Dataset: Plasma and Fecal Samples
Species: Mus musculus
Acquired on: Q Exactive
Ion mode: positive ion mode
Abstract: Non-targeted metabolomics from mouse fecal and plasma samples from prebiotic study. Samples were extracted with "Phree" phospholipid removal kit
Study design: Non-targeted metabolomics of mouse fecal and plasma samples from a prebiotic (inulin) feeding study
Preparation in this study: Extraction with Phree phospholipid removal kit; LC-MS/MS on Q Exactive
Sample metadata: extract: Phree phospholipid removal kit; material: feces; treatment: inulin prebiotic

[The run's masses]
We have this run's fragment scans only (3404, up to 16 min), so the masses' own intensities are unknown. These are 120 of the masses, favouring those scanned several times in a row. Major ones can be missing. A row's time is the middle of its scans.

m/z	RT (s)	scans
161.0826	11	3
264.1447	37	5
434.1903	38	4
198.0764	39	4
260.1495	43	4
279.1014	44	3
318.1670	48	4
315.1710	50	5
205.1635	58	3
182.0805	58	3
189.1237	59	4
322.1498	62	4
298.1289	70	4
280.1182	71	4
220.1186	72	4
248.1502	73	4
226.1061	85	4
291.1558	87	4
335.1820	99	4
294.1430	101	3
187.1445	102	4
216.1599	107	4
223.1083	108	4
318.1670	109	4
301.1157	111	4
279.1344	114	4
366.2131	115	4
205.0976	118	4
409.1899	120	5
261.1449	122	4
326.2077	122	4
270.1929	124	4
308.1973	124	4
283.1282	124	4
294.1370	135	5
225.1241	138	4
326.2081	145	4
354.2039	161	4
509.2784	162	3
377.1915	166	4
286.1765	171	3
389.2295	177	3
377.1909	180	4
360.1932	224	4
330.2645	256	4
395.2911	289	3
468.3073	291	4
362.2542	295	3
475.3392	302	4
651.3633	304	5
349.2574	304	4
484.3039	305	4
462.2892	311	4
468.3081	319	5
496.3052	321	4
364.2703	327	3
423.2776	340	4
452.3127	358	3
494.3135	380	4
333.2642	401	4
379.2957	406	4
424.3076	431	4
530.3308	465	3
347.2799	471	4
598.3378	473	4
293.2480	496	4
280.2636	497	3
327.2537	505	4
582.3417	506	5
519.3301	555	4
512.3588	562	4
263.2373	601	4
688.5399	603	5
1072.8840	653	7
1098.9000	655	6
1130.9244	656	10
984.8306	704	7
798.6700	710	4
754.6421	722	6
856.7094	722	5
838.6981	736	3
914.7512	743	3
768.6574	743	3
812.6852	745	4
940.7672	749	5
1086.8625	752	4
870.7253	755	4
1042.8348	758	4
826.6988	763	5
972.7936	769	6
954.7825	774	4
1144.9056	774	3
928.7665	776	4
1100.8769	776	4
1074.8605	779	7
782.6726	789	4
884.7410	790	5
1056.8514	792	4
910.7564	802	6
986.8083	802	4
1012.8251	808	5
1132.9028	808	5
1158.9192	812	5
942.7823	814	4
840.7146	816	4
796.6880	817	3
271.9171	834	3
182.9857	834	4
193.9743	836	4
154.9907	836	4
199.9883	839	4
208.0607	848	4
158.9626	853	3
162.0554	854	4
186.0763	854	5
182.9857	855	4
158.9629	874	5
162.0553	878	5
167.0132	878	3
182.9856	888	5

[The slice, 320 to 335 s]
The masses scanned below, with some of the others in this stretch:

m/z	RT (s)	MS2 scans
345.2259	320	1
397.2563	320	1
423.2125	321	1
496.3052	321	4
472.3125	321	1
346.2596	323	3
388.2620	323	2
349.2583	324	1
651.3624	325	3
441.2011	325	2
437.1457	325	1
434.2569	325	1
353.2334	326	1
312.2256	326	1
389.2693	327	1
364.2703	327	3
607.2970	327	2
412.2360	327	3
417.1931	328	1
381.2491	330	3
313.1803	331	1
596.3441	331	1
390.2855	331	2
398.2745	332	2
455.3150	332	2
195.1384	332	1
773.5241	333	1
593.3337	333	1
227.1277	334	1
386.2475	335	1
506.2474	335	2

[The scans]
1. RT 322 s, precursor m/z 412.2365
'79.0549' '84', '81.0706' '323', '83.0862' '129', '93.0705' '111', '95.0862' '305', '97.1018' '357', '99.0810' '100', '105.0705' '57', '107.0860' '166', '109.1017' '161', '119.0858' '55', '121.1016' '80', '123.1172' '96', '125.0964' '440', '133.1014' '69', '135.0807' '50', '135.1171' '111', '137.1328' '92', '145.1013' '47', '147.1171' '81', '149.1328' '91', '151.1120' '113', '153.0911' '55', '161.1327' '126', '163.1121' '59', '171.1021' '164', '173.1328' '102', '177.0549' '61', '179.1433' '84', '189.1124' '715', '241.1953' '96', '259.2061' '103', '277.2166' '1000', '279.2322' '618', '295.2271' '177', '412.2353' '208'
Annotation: Best ion formula, uncertain: C18H38NO7S+. (p = 0.72).
Fragment ions:
  412.2353 precursor
  189.1124 C9H17O4+
  179.1433 C12H19O+
  177.0549 C10H9O3+
  173.1328 C13H17+
  171.1021 C9H15O3+
  163.1121 C11H15O+
  161.1327 C12H17+
  153.0911 C9H13O2+
  151.1120 C10H15O+
  149.1328 C11H17+
  147.1171 C11H15+
  145.1013 C11H13+
  137.1328 C10H17+
  135.1171 C10H15+
  135.0807 C9H11O+
  133.1014 C10H13+
  125.0964 C8H13O+
  123.1172 C9H15+
  121.1016 C9H13+
  119.0858 C9H11+
  109.1017 C8H13+
  107.0860 C8H11+
  105.0705 C8H9+
  99.0810 C6H11O+
  97.1018 C7H13+
  95.0862 C7H11+
  93.0705 C7H9+
  83.0862 C6H11+
  81.0706 C6H9+
  79.0549 C6H7+

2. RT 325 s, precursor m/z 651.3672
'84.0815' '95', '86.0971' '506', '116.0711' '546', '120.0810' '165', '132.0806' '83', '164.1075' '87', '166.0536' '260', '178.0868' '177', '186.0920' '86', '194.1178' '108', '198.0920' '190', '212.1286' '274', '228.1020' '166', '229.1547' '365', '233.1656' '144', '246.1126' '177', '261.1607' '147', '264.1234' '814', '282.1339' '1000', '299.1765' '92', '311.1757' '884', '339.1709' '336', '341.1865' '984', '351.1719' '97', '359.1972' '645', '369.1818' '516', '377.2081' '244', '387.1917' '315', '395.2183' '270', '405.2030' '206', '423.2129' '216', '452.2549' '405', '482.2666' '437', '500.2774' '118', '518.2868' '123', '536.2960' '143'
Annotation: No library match. No confident formula. Fragments with one fitting formula: 164.1075 C10H14NO+, 132.0806 C9H10N+, 120.0810 C8H10N+, 116.0711 C5H10NO2+, 86.0971 C5H12N+, 84.0815 C5H10N+. Often a marker: 120.0810 (phenylalanine immonium), 86.0971 (leucine or isoleucine immonium); isomers are possible.

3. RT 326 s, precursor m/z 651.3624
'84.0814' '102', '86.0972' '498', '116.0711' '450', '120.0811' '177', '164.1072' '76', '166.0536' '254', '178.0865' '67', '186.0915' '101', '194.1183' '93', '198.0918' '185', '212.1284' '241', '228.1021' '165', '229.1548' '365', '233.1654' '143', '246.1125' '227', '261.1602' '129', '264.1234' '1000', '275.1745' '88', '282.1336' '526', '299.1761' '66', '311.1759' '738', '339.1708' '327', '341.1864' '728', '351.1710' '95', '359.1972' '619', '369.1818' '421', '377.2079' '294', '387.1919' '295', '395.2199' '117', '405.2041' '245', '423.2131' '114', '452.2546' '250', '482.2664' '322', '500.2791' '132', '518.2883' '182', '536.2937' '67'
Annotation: C32H51N4O10+; most likely C32H50N4O10 as [M+H]+. No structure assigned. (p = 0.87).
Fragment ions:
  518.2883 C27H40N3O7+ (C5H11NO3 lost)
  482.2664 C29H38O6+•
  423.2131 C21H31N2O7+
  405.2041 C21H29N2O6+
  395.2199 C20H31N2O6+
  387.1919 C21H27N2O5+
  377.2079 C20H29N2O5+
  369.1818 C21H25N2O4+
  359.1972 C20H27N2O4+
  351.1710 C21H23N2O3+
  341.1864 C20H25N2O3+
  339.1708 C20H23N2O3+
  311.1759 C19H23N2O2+
  299.1761 C18H23N2O2+
  282.1336 C14H20NO5+
  264.1234 C14H18NO4+
  261.1602 C15H21N2O2+
  246.1125 C14H16NO3+
  233.1654 C14H21N2O+
  229.1548 C11H21N2O3+
  228.1021 C14H14NO2+
  212.1284 C11H18NO3+
  198.0918 C13H12NO+
  194.1183 C11H16NO2+
  186.0915 C12H12NO+
  178.0865 C10H12NO2+
  166.0536 C11H6N2+•
  164.1072 C10H14NO+
  120.0811 C8H10N+
  116.0711 C5H10NO2+
  86.0972 C5H12N+
  84.0814 C5H10N+

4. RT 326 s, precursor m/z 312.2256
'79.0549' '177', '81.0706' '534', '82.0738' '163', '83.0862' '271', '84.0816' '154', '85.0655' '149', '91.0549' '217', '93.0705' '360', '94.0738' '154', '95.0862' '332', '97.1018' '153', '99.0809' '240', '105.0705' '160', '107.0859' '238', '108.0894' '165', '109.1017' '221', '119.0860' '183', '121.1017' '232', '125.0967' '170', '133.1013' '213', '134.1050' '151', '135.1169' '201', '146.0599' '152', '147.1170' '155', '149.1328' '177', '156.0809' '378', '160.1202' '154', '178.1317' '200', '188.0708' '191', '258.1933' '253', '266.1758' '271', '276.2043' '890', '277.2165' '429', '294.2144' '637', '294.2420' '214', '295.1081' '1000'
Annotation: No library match. No confident formula. Neutral losses: H2O to 294.2144, 2 H2O to 276.2043, 3 H2O to 258.1933. Fragments with one fitting formula: 109.1017 C8H13+, 107.0859 C8H11+, 105.0705 C8H9+, 99.0809 C6H11O+, 97.1018 C7H13+, 95.0862 C7H11+, 93.0705 C7H9+, 91.0549 C7H7+, 85.0655 C5H9O+, 84.0816 C5H10N+, 83.0862 C6H11+, 81.0706 C6H9+, 79.0549 C6H7+. Often a marker: 91.0549 (benzyl or tropylium), 84.0816 (lysine or pipecolate immonium); isomers are possible.

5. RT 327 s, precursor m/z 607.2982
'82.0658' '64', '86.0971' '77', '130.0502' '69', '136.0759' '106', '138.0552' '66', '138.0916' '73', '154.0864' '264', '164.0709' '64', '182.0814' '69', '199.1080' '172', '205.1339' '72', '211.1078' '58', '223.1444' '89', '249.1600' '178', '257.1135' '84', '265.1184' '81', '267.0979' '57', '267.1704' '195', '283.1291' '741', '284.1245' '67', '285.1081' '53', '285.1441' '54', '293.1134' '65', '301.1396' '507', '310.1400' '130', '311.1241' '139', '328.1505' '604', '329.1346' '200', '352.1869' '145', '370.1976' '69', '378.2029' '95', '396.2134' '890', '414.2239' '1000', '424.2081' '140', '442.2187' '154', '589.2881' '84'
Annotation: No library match. Candidate ion formulas, none certain: C29H43N4O10+ 0.18. Fragments with one fitting formula: 130.0502 C5H8NO3+, 86.0971 C5H12N+, 82.0658 C5H8N+.

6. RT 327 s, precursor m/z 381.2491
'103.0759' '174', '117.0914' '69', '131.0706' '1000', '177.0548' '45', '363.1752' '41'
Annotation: Best ion formula, uncertain: C18H37O8+. (p = 0.61).
Fragment ions:
  177.0548 C10H9O3+
  131.0706 C6H11O3+
  117.0914 C6H13O2+
  103.0759 C5H11O2+
Possible structures for C18H36O8 [M+H]+ (probability):
  0.13 CC(O)COC(C)COC(C)COC(C)COC(C)COC(C)C(=O)O (in silico)
  0.87 none of these

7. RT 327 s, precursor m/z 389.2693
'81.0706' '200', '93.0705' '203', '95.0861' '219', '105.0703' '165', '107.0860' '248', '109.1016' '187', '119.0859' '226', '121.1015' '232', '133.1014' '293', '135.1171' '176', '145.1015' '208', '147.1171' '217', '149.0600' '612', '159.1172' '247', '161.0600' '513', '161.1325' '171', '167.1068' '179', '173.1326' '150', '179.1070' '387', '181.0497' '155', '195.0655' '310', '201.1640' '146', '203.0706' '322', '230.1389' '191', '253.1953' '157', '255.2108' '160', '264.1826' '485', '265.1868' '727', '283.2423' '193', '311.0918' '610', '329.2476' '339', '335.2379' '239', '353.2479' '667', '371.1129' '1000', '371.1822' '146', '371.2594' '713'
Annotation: Best ion formula, uncertain: C24H37O4+. (p = 0.84). Class: Steroids and steroid derivatives.
Fragment ions:
  371.2594 C24H35O3+ (H2O lost)
  353.2479 C24H33O2+ (2 H2O lost)
  335.2379 C24H31O+ (3 H2O lost)
  329.2476 C22H33O2+ (C2H4O2 lost)
  283.2423 C21H31+ (C3H6O4 lost)
  255.2108 C19H27+ (C5H10O4 lost)
  253.1953 C19H25+ (C5H12O4 lost)
  203.0706 C12H11O3+ (C12H26O lost)
  201.1640 C15H21+ (C9H16O4 lost)
  195.0655 C10H11O4+ (C14H26 lost)
  181.0497 C9H9O4+
  179.1070 C11H15O2+
  173.1326 C13H17+
  167.1068 C10H15O2+
  161.1325 C12H17+
  161.0600 C10H9O2+
  159.1172 C12H15+
  149.0600 C9H9O2+
  147.1171 C11H15+
  145.1015 C11H13+
  135.1171 C10H15+
  133.1014 C10H13+
  121.1015 C9H13+
  119.0859 C9H11+
  109.1016 C8H13+
  107.0860 C8H11+
  105.0703 C8H9+
  95.0861 C7H11+
  93.0705 C7H9+
  81.0706 C6H9+
Possible structures (probability):
  0.13 3,12-Diketocholanic acid, CC(CCC(=O)O)C1CCC2C3CCC4CC(=O)CCC4(C)C3CC(=O)C12C as [M+H]+
  0.05 7-Ketodeoxycholic acid, CC(CCC(=O)O)C1CCC2C3C(=O)CC4CC(O)CCC4(C)C3CC(O)C12C as [M+H-H2O]+
  0.03 3,11-Dioxo-5beta-cholan-24-oic Acid, CC(CCC(=O)O)C1CCC2C3CCC4CC(=O)CCC4(C)C3C(=O)CC12C as [M+H]+
  0.79 none of these

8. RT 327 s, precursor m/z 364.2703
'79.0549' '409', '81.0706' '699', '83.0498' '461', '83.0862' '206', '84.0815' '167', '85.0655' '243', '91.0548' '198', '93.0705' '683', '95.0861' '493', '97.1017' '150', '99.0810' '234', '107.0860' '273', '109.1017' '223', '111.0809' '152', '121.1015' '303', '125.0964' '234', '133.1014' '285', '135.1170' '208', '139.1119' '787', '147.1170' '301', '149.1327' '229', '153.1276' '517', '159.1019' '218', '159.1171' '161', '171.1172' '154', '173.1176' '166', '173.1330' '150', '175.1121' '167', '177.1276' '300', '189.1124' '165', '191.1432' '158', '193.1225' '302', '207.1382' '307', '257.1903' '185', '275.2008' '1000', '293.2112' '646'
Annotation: Tentatively the lipid FA 18:1;O4 (C18H34O6, [M+NH4]+). (p = 0.58).
Fragment ions:
  293.2112 C18H29O3+
  275.2008 C18H27O2+
  193.1225 C12H17O2+
  191.1432 C13H19O+
  189.1124 C9H17O4+ (C9H21NO2 lost)
  177.1276 C12H17O+
  175.1121 C12H15O+
  173.1330 C13H17+
  173.1176 C9H17O3+ (C9H21NO3 lost)
  171.1172 C13H15+
  159.1171 C12H15+
  159.1019 C8H15O3+
  153.1276 C10H17O+
  149.1327 C11H17+
  147.1170 C11H15+
  139.1119 C9H15O+
  135.1170 C10H15+
  133.1014 C10H13+
  125.0964 C8H13O+
  121.1015 C9H13+
  111.0809 C7H11O+
  109.1017 C8H13+
  107.0860 C8H11+
  99.0810 C6H11O+
  97.1017 C7H13+
  95.0861 C7H11+
  93.0705 C7H9+
  91.0548 C7H7+
  85.0655 C5H9O+
  83.0862 C6H11+
  83.0498 C5H7O+
  81.0706 C6H9+
  79.0549 C6H7+

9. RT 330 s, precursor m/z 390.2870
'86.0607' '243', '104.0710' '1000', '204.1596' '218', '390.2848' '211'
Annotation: Best ion formula, uncertain: C20H40NO6+. A better scan would help confirm this. (p = 0.56).
Fragment ions:
  390.2848 precursor
  204.1596 C10H22NO3+ (C10H18O3 lost)
  104.0710 C4H10NO2+
  86.0607 C4H8NO+

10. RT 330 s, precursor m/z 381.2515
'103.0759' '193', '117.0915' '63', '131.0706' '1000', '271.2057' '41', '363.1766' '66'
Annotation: Best ion formula, uncertain: C18H37O8+. (p = 0.61).
Fragment ions:
  131.0706 C6H11O3+
  117.0915 C6H13O2+
  103.0759 C5H11O2+
Possible structures for C18H36O8 [M+H]+ (probability):
  0.13 CC(O)COC(C)COC(C)COC(C)COC(C)COC(C)C(=O)O (in silico)
  0.87 none of these

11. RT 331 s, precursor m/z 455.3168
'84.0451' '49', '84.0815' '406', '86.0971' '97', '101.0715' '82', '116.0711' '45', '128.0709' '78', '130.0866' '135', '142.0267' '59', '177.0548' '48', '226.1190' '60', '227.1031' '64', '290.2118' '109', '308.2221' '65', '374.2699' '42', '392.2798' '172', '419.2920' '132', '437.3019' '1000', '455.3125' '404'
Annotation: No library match. No confident formula. Fragments with one fitting formula: 130.0866 C6H12NO2+, 128.0709 C6H10NO2+, 101.0715 C4H9N2O+, 86.0971 C5H12N+, 84.0815 C5H10N+. Often a marker: 84.0815 (lysine or pipecolate immonium); isomers are possible.

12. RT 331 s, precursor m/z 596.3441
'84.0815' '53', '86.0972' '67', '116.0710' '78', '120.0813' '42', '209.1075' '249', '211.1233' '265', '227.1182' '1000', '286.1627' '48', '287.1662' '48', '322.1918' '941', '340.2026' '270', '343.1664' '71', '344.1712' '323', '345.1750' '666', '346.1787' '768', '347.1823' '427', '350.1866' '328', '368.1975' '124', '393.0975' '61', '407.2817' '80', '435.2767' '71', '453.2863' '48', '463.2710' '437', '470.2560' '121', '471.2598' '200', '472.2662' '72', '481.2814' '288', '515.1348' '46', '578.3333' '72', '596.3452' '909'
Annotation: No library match. No confident formula. Fragments with one fitting formula: 116.0710 C5H10NO2+, 86.0972 C5H12N+, 84.0815 C5H10N+.

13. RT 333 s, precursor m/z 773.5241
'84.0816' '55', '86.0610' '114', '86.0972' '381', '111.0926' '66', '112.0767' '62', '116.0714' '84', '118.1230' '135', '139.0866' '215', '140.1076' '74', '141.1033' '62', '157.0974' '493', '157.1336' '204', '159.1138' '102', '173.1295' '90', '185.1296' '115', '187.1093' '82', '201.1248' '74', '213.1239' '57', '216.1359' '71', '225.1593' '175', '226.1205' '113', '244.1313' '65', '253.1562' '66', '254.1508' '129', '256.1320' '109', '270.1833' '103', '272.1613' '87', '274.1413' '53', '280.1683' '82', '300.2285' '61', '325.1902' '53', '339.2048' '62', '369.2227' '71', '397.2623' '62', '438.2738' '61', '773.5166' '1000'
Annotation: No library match. No confident formula. Fragments with one fitting formula: 141.1033 C7H13N2O+, 140.1076 C8H14NO+, 118.1230 C6H16NO+, 116.0714 C5H10NO2+, 112.0767 C6H10NO+, 111.0926 C6H11N2+, 86.0972 C5H12N+, 86.0610 C4H8NO+, 84.0816 C5H10N+. Often a marker: 86.0972 (leucine or isoleucine immonium); isomers are possible.

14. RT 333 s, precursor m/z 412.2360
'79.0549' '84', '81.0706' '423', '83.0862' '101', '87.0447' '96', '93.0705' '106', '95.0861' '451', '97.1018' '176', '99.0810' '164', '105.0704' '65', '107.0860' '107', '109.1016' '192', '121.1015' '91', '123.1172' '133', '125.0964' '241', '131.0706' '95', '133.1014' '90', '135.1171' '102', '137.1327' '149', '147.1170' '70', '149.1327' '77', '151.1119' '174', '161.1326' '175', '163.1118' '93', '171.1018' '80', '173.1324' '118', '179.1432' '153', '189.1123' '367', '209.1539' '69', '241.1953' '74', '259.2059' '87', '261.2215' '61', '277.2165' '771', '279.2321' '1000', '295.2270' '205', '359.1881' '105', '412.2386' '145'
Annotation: C18H38NO7S+; most likely C18H34O7S as [M+NH4]+. No structure assigned. (p = 0.83).
Fragment ions:
  412.2386 precursor
  359.1881 C18H31O5S+ (2 H2O + NH3 lost)
  209.1539 C13H21O2+
  189.1123 C9H17O4+
  179.1432 C12H19O+
  173.1324 C13H17+
  171.1018 C9H15O3+
  163.1118 C11H15O+
  161.1326 C12H17+
  151.1119 C10H15O+
  149.1327 C11H17+
  147.1170 C11H15+
  137.1327 C10H17+
  135.1171 C10H15+
  133.1014 C10H13+
  131.0706 C6H11O3+
  125.0964 C8H13O+
  123.1172 C9H15+
  121.1015 C9H13+
  109.1016 C8H13+
  107.0860 C8H11+
  105.0704 C8H9+
  99.0810 C6H11O+
  97.1018 C7H13+
  95.0861 C7H11+
  93.0705 C7H9+
  87.0447 C4H7O2+
  83.0862 C6H11+
  81.0706 C6H9+
  79.0549 C6H7+

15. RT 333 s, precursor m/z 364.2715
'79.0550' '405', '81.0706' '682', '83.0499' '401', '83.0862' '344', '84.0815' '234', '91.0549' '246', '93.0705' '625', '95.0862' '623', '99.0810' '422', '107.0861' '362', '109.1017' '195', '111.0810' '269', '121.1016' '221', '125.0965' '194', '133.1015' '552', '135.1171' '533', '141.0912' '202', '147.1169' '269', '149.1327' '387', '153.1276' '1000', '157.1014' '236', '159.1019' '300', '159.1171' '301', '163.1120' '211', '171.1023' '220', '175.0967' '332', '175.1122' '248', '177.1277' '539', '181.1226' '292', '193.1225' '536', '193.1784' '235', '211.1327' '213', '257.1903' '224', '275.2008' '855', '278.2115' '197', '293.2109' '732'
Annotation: Best ion formula, uncertain: C18H38NO6+. (p = 0.58).
Fragment ions:
  293.2109 C18H29O3+
  278.2115 C17H28NO2+
  275.2008 C18H27O2+
  193.1225 C12H17O2+
  181.1226 C11H17O2+
  177.1277 C12H17O+
  175.1122 C12H15O+
  175.0967 C8H15O4+ (C10H23NO2 lost)
  171.1023 C9H15O3+
  163.1120 C11H15O+
  159.1171 C12H15+
  159.1019 C8H15O3+
  157.1014 C12H13+
  153.1276 C10H17O+
  149.1327 C11H17+
  147.1169 C11H15+
  141.0912 C8H13O2+
  135.1171 C10H15+
  133.1015 C10H13+
  125.0965 C8H13O+
  121.1016 C9H13+
  111.0810 C7H11O+
  109.1017 C8H13+
  107.0861 C8H11+
  99.0810 C6H11O+
  95.0862 C7H11+
  93.0705 C7H9+
  91.0549 C7H7+
  83.0862 C6H11+
  83.0499 C5H7O+
  81.0706 C6H9+
  79.0550 C6H7+

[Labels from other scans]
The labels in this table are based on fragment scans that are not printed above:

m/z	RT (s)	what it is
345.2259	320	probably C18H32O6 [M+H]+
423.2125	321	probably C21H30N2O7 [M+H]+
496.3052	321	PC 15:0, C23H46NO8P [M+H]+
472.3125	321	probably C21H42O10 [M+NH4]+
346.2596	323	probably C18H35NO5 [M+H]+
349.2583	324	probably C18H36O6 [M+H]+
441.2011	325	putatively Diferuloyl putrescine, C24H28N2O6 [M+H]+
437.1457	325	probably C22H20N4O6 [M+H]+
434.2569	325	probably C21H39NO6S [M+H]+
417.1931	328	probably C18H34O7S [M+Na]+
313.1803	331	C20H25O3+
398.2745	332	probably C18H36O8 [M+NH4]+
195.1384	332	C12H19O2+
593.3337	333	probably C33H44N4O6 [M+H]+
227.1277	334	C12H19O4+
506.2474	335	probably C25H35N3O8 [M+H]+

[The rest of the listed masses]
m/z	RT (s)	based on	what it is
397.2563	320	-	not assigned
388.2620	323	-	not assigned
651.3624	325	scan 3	probably C32H50N4O10 [M+H]+
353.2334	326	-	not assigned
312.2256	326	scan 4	not assigned
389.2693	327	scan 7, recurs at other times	tentatively C24H37O4+ (perhaps background, or a peak's tail)
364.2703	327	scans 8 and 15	tentatively FA 18:1;O4, C18H34O6 [M+NH4]+
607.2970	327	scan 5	not assigned
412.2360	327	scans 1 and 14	probably C18H34O7S [M+NH4]+
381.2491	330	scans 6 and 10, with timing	probably [M+H]+ of the molecule that gives 398.2745 (C18H36O8)
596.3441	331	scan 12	not assigned
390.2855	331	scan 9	tentatively C20H40NO6+
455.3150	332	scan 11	not assigned
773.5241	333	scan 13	not assigned
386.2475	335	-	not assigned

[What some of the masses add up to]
- At 332 s, 2 masses probably come from one molecule, C18H36O8: 398.2745 [M+NH4]+ and 381.2491 [M+H]+.